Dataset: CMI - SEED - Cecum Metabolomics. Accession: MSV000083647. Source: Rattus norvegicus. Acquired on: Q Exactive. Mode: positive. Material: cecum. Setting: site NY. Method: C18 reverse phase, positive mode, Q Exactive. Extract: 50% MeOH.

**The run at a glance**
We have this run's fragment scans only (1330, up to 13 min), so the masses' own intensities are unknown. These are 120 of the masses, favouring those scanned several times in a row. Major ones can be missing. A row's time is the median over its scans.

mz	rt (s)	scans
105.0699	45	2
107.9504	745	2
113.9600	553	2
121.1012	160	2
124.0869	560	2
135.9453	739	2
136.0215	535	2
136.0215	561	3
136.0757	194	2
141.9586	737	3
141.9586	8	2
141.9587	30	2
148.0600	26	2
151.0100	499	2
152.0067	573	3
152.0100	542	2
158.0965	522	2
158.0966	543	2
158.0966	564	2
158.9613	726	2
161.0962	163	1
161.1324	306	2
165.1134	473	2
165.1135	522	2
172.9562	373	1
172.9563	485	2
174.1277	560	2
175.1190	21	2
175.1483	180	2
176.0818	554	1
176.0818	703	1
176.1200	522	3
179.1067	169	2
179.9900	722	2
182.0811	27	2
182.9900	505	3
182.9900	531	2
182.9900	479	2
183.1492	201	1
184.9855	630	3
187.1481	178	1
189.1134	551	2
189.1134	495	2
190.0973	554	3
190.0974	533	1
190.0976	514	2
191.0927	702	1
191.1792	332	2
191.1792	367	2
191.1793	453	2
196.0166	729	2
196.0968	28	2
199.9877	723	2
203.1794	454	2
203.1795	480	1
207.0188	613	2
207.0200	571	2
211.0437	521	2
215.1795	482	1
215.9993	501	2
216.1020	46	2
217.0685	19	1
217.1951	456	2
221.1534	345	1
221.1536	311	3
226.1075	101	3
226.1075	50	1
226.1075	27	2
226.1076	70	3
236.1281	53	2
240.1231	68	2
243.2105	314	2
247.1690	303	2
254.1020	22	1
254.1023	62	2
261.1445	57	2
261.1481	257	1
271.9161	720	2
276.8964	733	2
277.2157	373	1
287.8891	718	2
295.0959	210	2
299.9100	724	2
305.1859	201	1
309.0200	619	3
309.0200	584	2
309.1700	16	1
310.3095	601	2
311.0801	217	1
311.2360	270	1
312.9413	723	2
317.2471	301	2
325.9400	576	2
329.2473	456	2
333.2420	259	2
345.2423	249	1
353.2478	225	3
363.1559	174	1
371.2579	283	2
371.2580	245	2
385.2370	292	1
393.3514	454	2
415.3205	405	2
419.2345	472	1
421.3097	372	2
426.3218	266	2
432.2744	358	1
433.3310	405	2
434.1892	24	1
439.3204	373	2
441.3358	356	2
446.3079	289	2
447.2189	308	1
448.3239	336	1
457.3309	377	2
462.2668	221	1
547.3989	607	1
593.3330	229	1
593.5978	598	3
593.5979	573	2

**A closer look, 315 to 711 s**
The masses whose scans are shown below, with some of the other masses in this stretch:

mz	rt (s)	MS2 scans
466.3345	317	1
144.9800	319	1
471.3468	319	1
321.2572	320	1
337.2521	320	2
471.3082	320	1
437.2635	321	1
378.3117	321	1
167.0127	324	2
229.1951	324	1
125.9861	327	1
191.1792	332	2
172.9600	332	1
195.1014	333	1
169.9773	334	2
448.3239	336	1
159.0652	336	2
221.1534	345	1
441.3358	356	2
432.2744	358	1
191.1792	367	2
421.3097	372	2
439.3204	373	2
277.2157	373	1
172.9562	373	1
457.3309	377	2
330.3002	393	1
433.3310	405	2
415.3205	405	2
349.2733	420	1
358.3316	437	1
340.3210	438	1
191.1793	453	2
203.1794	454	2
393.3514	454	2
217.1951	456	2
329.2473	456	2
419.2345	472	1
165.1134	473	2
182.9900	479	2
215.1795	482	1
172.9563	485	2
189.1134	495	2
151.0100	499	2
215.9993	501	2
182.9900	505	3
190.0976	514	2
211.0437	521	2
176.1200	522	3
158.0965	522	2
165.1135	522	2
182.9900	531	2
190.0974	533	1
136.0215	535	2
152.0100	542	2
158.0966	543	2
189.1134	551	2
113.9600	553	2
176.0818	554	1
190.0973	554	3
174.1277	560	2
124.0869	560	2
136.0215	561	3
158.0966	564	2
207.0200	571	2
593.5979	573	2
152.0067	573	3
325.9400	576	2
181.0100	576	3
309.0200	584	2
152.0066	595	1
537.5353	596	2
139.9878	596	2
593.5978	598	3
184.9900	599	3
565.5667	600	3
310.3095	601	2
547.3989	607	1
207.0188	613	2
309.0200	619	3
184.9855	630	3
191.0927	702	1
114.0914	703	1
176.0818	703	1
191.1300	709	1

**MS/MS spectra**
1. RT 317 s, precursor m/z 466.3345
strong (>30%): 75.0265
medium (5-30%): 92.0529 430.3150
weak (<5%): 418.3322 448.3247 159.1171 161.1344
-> [M+H]+ of C27H47NO3S; a weak lead is CSCCNC(=O)CCC(C)C1CCC2C3C(O)CC4CC(O)CCC4(C)C3CCC12C or something close to it.
Ranked candidates for C27H47NO3S [M+H]+:
CSCCNC(=O)CCC(C)C1CCC2C3C(O)CC4CC(O)CCC4(C)C3CCC12C 0.20
CSCCNC(=O)CCC(C)C1CCC2C3CCC4CC(O)CCC4(C)C3CC(O)C12C 0.08
CSCCNC(=O)CCC(C)C1CCC2C3CC(O)C4CC(O)CCC4(C)C3CCC12C (in silico) 0.05
not listed 0.67
Peaks:
75.0265 C3H7S+
92.0529 C3H10NS+
418.3322 C26H44NO3+ loss of CH4S
430.3150 C27H44NOS+ loss of 2 H2O

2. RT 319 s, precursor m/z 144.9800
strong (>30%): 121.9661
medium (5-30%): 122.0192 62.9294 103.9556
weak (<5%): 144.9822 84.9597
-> Reads as inorganic or metal-containing ion.

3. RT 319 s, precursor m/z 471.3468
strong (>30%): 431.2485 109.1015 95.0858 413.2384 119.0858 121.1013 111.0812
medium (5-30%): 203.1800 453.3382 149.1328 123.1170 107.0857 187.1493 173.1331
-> The ion is C30H47O4+.
Ranked candidates for C30H46O4 [M+H]+:
Gypsogenin, CC1(C)CCC2(C(=O)O)CCC3(C)C(=CCC4C5(C)CCC(O)C(C)(C=O)C5CCC43C)C2C1 0.25
CC12CC3C4=CCC5C6(C)CCC(O)C(C)(C)C6CCC5(C)C4(C)CCC3(C)C(O)C1OC2=O 0.06
not listed 0.69
Peaks:
95.0858 C7H11+
107.0857 C8H11+
109.1015 C8H13+
111.0812 C7H11O+
119.0858 C9H11+
121.1013 C9H13+
123.1170 C9H15+
149.1328 C11H17+
173.1331 C13H17+
203.1800 C15H23+

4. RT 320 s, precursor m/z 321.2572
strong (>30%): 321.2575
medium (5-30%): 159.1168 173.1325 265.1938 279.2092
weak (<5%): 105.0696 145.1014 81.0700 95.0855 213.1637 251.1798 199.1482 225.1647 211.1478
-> Best ion formula, uncertain: C24H33+. A better scan would help confirm this.
Ranked candidates for C24H36O2 [M+H-2H2O]+:
CC12CCC(O)CC1=CC(O)C1C2CCC2(C)C(C3=CCCC3)CCC12 0.26
CC#CC(C)(O)C1CCC2C3CC=C4CC(O)CCC4(C)C3CCC21C 0.05
CC12CCC(C3=CCCC3)CC1=CC(O)C1C2CCC2(C)C(O)CCC12 0.05
C=CCC1(O)CC2C3CC=C4CC(O)CCC4(C)C3CCC2(C)C1=CC 0.03
not listed 0.61
Peaks:
81.0700 C6H9+
95.0855 C7H11+
105.0696 C8H9+
145.1014 C11H13+
159.1168 C12H15+
173.1325 C13H17+
199.1482 C15H19+
211.1478 C16H19+
213.1637 C16H21+
225.1647 C17H21+ loss of C7H12
251.1798 C19H23+ loss of C5H10
321.2575 precursor

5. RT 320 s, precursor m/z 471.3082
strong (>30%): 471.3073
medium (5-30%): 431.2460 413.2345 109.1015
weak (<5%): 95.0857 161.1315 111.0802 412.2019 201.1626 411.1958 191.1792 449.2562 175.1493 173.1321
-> Best ion formula, uncertain: C27H44NaO5+. A better scan would help confirm this.

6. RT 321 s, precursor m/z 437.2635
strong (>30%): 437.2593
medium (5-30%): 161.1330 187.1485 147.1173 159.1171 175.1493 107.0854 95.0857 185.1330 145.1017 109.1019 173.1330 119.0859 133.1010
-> By mass alone: 173.1330 C13H17+, 161.1330 C12H17+, 159.1171 C12H15+, 147.1173 C11H15+, 145.1017 C11H13+, 133.1010 C10H13+, 119.0859 C9H11+, 107.0854 C8H11+, 95.0857 C7H11+.

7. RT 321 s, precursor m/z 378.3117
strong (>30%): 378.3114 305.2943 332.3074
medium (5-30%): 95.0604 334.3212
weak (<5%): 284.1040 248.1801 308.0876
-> Likely formula C22H39N3O2 ([M+H]+, ion C22H40N3O2+). Class: Carboxylic acids and derivatives.
Ranked candidates for C22H39N3O2 [M+H]+:
CCCCCCCCCCCCCCCC1NC(C(=O)O)Cc2[nH]cnc21 (in silico) 0.19
not listed 0.81
Peaks:
95.0604 C5H7N2+
305.2943 C20H37N2+ loss of C2H3NO2
334.3212 C21H40N3+ loss of CO2
378.3114 precursor

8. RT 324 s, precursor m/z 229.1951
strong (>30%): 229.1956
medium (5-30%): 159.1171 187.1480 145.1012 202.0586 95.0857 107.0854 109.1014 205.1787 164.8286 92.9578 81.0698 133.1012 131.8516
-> Best ion formula, uncertain: C17H25+.
Peaks:
81.0698 C6H9+
95.0857 C7H11+
107.0854 C8H11+
109.1014 C8H13+
133.1012 C10H13+ loss of C7H12
145.1012 C11H13+ loss of C6H12
159.1171 C12H15+ loss of C5H10
187.1480 C14H19+ loss of C3H6
229.1956 precursor

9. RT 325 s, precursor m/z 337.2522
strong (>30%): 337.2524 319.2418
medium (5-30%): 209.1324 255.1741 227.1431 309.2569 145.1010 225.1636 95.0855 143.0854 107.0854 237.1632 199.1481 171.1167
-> Best ion formula, uncertain: C24H33O+. A better scan would help confirm this.
Peaks:
95.0855 C7H11+
107.0854 C8H11+
143.0854 C11H11+
145.1010 C11H13+
171.1167 C13H15+
199.1481 C15H19+
209.1324 C16H17+
225.1636 C17H21+
227.1431 C16H19O+
237.1632 C18H21+
255.1741 C18H23O+ loss of C6H10
309.2569 C23H33+ loss of CO
319.2418 C24H31+ loss of H2O
337.2524 precursor

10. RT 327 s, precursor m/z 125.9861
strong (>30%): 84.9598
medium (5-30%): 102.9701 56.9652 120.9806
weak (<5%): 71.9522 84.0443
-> Reads as calcium adduct ion (CaC3H4NO2+).

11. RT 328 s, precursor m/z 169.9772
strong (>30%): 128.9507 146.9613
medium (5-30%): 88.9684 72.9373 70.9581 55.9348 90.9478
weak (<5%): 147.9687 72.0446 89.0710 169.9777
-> Reads as inorganic or metal-containing ion.

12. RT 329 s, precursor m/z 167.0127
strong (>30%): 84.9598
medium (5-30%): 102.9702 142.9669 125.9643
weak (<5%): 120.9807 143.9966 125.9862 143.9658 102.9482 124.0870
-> Reads as inorganic or metal-containing ion.

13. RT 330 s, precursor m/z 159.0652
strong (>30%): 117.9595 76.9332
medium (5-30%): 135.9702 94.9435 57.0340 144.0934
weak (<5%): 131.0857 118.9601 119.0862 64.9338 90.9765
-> Reads as inorganic or metal-containing ion.

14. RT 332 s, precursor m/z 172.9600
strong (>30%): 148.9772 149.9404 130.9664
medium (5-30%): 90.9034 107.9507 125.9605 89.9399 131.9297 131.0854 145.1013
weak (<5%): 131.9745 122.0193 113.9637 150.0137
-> Reads as inorganic or metal-containing ion.

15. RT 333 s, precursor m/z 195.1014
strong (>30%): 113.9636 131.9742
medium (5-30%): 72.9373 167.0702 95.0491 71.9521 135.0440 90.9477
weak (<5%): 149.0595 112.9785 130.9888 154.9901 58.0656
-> Likely formula C11H14O3 ([M+H]+, ion C11H15O3+). Some main peaks are unassigned, so the spectrum may be mixed.

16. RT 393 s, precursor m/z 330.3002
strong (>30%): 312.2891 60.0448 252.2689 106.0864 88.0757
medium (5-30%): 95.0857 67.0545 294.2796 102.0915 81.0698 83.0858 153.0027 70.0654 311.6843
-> The ion is C19H40NO3+.
Peaks:
60.0448 C2H6NO+
67.0545 C5H7+
70.0654 C4H8N+
81.0698 C6H9+
83.0858 C6H11+
88.0757 C4H10NO+
95.0857 C7H11+
102.0915 C5H12NO+
106.0864 C4H12NO2+
252.2689 C17H34N+ loss of C2H6O3
294.2796 C19H36NO+ loss of 2 H2O
312.2891 C19H38NO2+ loss of H2O

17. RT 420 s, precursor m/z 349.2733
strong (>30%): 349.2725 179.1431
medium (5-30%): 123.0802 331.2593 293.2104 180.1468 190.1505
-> The ion is C22H37O3+.
Peaks:
123.0802 C8H11O+
179.1431 C12H19O+
293.2104 C18H29O3+ loss of C4H8
349.2725 precursor

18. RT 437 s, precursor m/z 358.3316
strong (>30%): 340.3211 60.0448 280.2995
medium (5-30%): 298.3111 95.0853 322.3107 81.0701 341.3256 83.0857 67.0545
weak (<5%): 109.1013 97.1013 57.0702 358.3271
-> Lipid Cer 21:0;O2 (C21H43NO3, [M+H]+); chains and positions are not fixed.
Peaks:
60.0448 C2H6NO+
67.0545 C5H7+
81.0701 C6H9+
83.0857 C6H11+
95.0853 C7H11+
97.1013 C7H13+
109.1013 C8H13+
280.2995 C19H38N+ loss of C2H6O3
298.3111 C19H40NO+ loss of C2H4O2
322.3107 C21H40NO+ loss of 2 H2O
340.3211 C21H42NO2+ loss of H2O

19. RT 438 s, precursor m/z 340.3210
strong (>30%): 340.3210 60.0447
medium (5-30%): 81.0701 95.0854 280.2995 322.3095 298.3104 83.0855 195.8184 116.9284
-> Elutes with scan 18, and together they fit one molecule, C21H43NO3, as [M+H]+ there and [M+H-H2O]+ here. So this ion is probably C21H42NO2+.
Peaks:
60.0447 C2H6NO+
81.0701 C6H9+
83.0855 C6H11+
95.0854 C7H11+
280.2995 C19H38N+ loss of C2H4O2
298.3104 C19H40NO+ loss of C2H2O
322.3095 C21H40NO+ loss of H2O
340.3210 precursor

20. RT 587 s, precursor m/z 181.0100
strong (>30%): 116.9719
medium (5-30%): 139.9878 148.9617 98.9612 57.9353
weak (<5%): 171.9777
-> Reads as inorganic or metal-containing ion.

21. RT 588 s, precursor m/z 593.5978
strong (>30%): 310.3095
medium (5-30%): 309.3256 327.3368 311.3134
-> Likely CCCCCCCCCCCCCCCCCC(=O)NCCNC(=O)CCCCCCCCCCCCCCCCC or a close isomer (C38H76N2O2, [M+H]+).
Peaks:
309.3256 C20H41N2+
310.3095 C20H40NO+
327.3368 C20H43N2O+

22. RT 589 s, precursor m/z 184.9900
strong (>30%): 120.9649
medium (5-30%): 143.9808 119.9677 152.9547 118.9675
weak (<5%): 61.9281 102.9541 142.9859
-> Reads as inorganic or metal-containing ion.

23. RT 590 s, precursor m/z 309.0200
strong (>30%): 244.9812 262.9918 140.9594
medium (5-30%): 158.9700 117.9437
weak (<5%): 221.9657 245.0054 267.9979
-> Reads as inorganic or metal-containing ion.

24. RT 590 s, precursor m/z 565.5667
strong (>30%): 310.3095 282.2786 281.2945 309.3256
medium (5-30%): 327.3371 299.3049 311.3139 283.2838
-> Likely N-[2-(hexadecanoylamino)ethyl]octadecanamide, CCCCCCCCCCCCCCCCCC(=O)NCCNC(=O)CCCCCCCCCCCCCCC or a close isomer (C36H72N2O2, [M+H]+).
Peaks:
281.2945 C18H37N2+
282.2786 C18H36NO+
299.3049 C18H39N2O+
309.3256 C20H41N2+
310.3095 C20H40NO+
327.3371 C20H43N2O+

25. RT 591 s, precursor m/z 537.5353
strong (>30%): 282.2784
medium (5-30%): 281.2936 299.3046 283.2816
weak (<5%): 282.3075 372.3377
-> [M+H]+ of C34H68N2O2; a weak lead is N-[2-(hexadecanoylamino)ethyl]hexadecanamide, CCCCCCCCCCCCCCCC(=O)NCCNC(=O)CCCCCCCCCCCCCCC or something close to it.
Peaks:
282.2784 C18H36NO+
299.3046 C18H39N2O+

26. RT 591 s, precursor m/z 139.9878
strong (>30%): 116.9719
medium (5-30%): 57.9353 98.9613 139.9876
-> Reads as inorganic or metal-containing ion.

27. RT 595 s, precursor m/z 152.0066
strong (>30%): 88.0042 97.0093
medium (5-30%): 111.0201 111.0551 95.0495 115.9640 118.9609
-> Unknown.

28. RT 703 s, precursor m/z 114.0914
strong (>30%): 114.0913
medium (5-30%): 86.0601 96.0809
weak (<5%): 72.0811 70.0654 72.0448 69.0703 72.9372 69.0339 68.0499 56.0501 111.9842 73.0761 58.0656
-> The ion is C6H12NO+.
Peaks:
56.0501 C3H6N+ loss of C3H6O
58.0656 C3H8N+ loss of C3H4O
68.0499 C4H6N+ loss of C2H6O
69.0339 C4H5O+ loss of C2H7N
69.0703 C5H9+ loss of CH3NO
70.0654 C4H8N+ loss of C2H4O
72.0448 C3H6NO+ loss of C3H6
72.0811 C4H10N+ loss of C2H2O
86.0601 C4H8NO+ loss of C2H4
96.0809 C6H10N+ loss of H2O
114.0913 precursor

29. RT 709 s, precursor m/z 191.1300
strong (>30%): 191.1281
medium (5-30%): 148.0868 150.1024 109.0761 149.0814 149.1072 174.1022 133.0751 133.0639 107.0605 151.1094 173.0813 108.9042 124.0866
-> The ion is C10H15N4+.
Peaks:
107.0605 C6H7N2+ loss of C4H8N2
109.0761 C6H9N2+ loss of C4H6N2
124.0866 C6H10N3+ loss of C4H5N
133.0639 C7H7N3+•
133.0751 C8H9N2+ loss of C2H6N2
148.0868 C8H10N3+ loss of C2H5N
149.0814 C7H9N4+ loss of C3H6
149.1072 C9H13N2+ loss of CH2N2
150.1024 C8H12N3+ loss of C2H3N
174.1022 C10H12N3+ loss of NH3
191.1281 precursor

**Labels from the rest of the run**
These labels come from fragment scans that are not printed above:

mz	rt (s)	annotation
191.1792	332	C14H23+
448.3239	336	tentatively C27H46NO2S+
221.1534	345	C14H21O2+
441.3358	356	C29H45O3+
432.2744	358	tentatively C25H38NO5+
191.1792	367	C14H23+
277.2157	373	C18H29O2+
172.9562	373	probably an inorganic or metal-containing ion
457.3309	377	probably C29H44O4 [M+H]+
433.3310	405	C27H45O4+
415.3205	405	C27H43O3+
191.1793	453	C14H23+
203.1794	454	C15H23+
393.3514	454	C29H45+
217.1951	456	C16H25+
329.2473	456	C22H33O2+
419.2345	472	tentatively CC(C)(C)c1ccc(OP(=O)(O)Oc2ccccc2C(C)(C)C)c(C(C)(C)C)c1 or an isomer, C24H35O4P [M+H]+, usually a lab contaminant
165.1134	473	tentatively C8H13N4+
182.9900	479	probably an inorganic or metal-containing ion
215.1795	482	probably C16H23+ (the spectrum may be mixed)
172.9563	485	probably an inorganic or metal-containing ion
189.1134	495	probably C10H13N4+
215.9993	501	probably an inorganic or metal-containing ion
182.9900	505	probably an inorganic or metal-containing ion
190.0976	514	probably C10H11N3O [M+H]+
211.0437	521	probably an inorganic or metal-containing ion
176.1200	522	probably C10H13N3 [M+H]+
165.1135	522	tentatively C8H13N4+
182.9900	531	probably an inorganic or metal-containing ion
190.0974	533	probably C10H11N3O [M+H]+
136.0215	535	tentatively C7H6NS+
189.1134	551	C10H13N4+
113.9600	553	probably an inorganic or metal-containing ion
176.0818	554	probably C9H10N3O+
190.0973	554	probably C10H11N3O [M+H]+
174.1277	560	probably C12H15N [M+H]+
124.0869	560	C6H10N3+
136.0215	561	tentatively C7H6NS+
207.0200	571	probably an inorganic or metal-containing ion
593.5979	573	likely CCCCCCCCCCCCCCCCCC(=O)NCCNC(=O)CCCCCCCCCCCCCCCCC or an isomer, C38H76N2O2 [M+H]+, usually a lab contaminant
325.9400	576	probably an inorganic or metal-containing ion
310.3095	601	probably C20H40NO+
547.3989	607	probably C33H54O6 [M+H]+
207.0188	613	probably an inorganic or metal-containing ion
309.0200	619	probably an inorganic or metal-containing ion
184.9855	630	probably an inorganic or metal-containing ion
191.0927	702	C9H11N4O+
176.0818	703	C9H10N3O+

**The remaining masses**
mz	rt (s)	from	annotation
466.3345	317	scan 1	tentatively CSCCNC(=O)CCC(C)C1CCC2C3C(O)CC4CC(O)CCC4(C)C3CCC12C or an isomer, C27H47NO3S [M+H]+
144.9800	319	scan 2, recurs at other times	probably an inorganic or metal-containing ion (perhaps background, or a peak's tail)
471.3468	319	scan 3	C30H47O4+
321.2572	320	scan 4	tentatively C24H33+
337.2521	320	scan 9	tentatively C24H33O+
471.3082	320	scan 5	tentatively C27H44NaO5+
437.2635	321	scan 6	no label
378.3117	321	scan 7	probably C22H39N3O2 [M+H]+
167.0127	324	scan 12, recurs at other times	probably an inorganic or metal-containing ion (perhaps background, or a peak's tail)
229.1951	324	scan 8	tentatively C17H25+
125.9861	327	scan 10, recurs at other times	probably a calcium adduct ion (perhaps background, or a peak's tail)
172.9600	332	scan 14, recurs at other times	probably an inorganic or metal-containing ion (perhaps background, or a peak's tail)
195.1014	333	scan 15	probably C11H14O3 [M+H]+ (the spectrum may be mixed)
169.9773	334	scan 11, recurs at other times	probably an inorganic or metal-containing ion (perhaps background, or a peak's tail)
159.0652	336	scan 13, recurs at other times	probably an inorganic or metal-containing ion (perhaps background, or a peak's tail)
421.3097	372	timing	probably [M+H-2H2O]+ of the molecule that gives 457.3309 (C29H44O4)
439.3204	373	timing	probably [M+H-H2O]+ of the molecule that gives 457.3309 (C29H44O4)
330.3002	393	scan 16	C19H40NO3+
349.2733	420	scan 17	C22H37O3+
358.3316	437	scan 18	Cer 21:0;O2, C21H43NO3 [M+H]+
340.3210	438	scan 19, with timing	probably [M+H-H2O]+ of the molecule that gives 358.3316 (Cer 21:0;O2)
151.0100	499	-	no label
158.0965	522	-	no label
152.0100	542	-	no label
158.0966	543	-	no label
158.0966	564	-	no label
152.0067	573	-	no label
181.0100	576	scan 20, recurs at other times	probably an inorganic or metal-containing ion (perhaps background, or a peak's tail)
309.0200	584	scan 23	probably an inorganic or metal-containing ion
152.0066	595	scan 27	no label
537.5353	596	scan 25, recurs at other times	tentatively N-[2-(hexadecanoylamino)ethyl]hexadecanamide or an isomer, C34H68N2O2 [M+H]+, usually a lab contaminant (perhaps background, or a peak's tail)
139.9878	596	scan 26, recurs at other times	probably an inorganic or metal-containing ion (perhaps background, or a peak's tail)
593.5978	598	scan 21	likely CCCCCCCCCCCCCCCCCC(=O)NCCNC(=O)CCCCCCCCCCCCCCCCC or an isomer, C38H76N2O2 [M+H]+, usually a lab contaminant
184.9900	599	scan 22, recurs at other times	probably an inorganic or metal-containing ion (perhaps background, or a peak's tail)
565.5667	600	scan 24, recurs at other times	likely N-[2-(hexadecanoylamino)ethyl]octadecanamide or an isomer, C36H72N2O2 [M+H]+, usually a lab contaminant (perhaps background, or a peak's tail)
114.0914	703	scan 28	C6H12NO+
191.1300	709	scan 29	C10H15N4+

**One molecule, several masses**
- At 377 s, 3 masses probably come from one molecule, C29H44O4: 457.3309 [M+H]+, 439.3204 [M+H-H2O]+ and 421.3097 [M+H-2H2O]+.
- At 437 s, 2 masses probably come from one molecule, Cer 21:0;O2 (C21H43NO3): 358.3316 [M+H]+ and 340.3210 [M+H-H2O]+.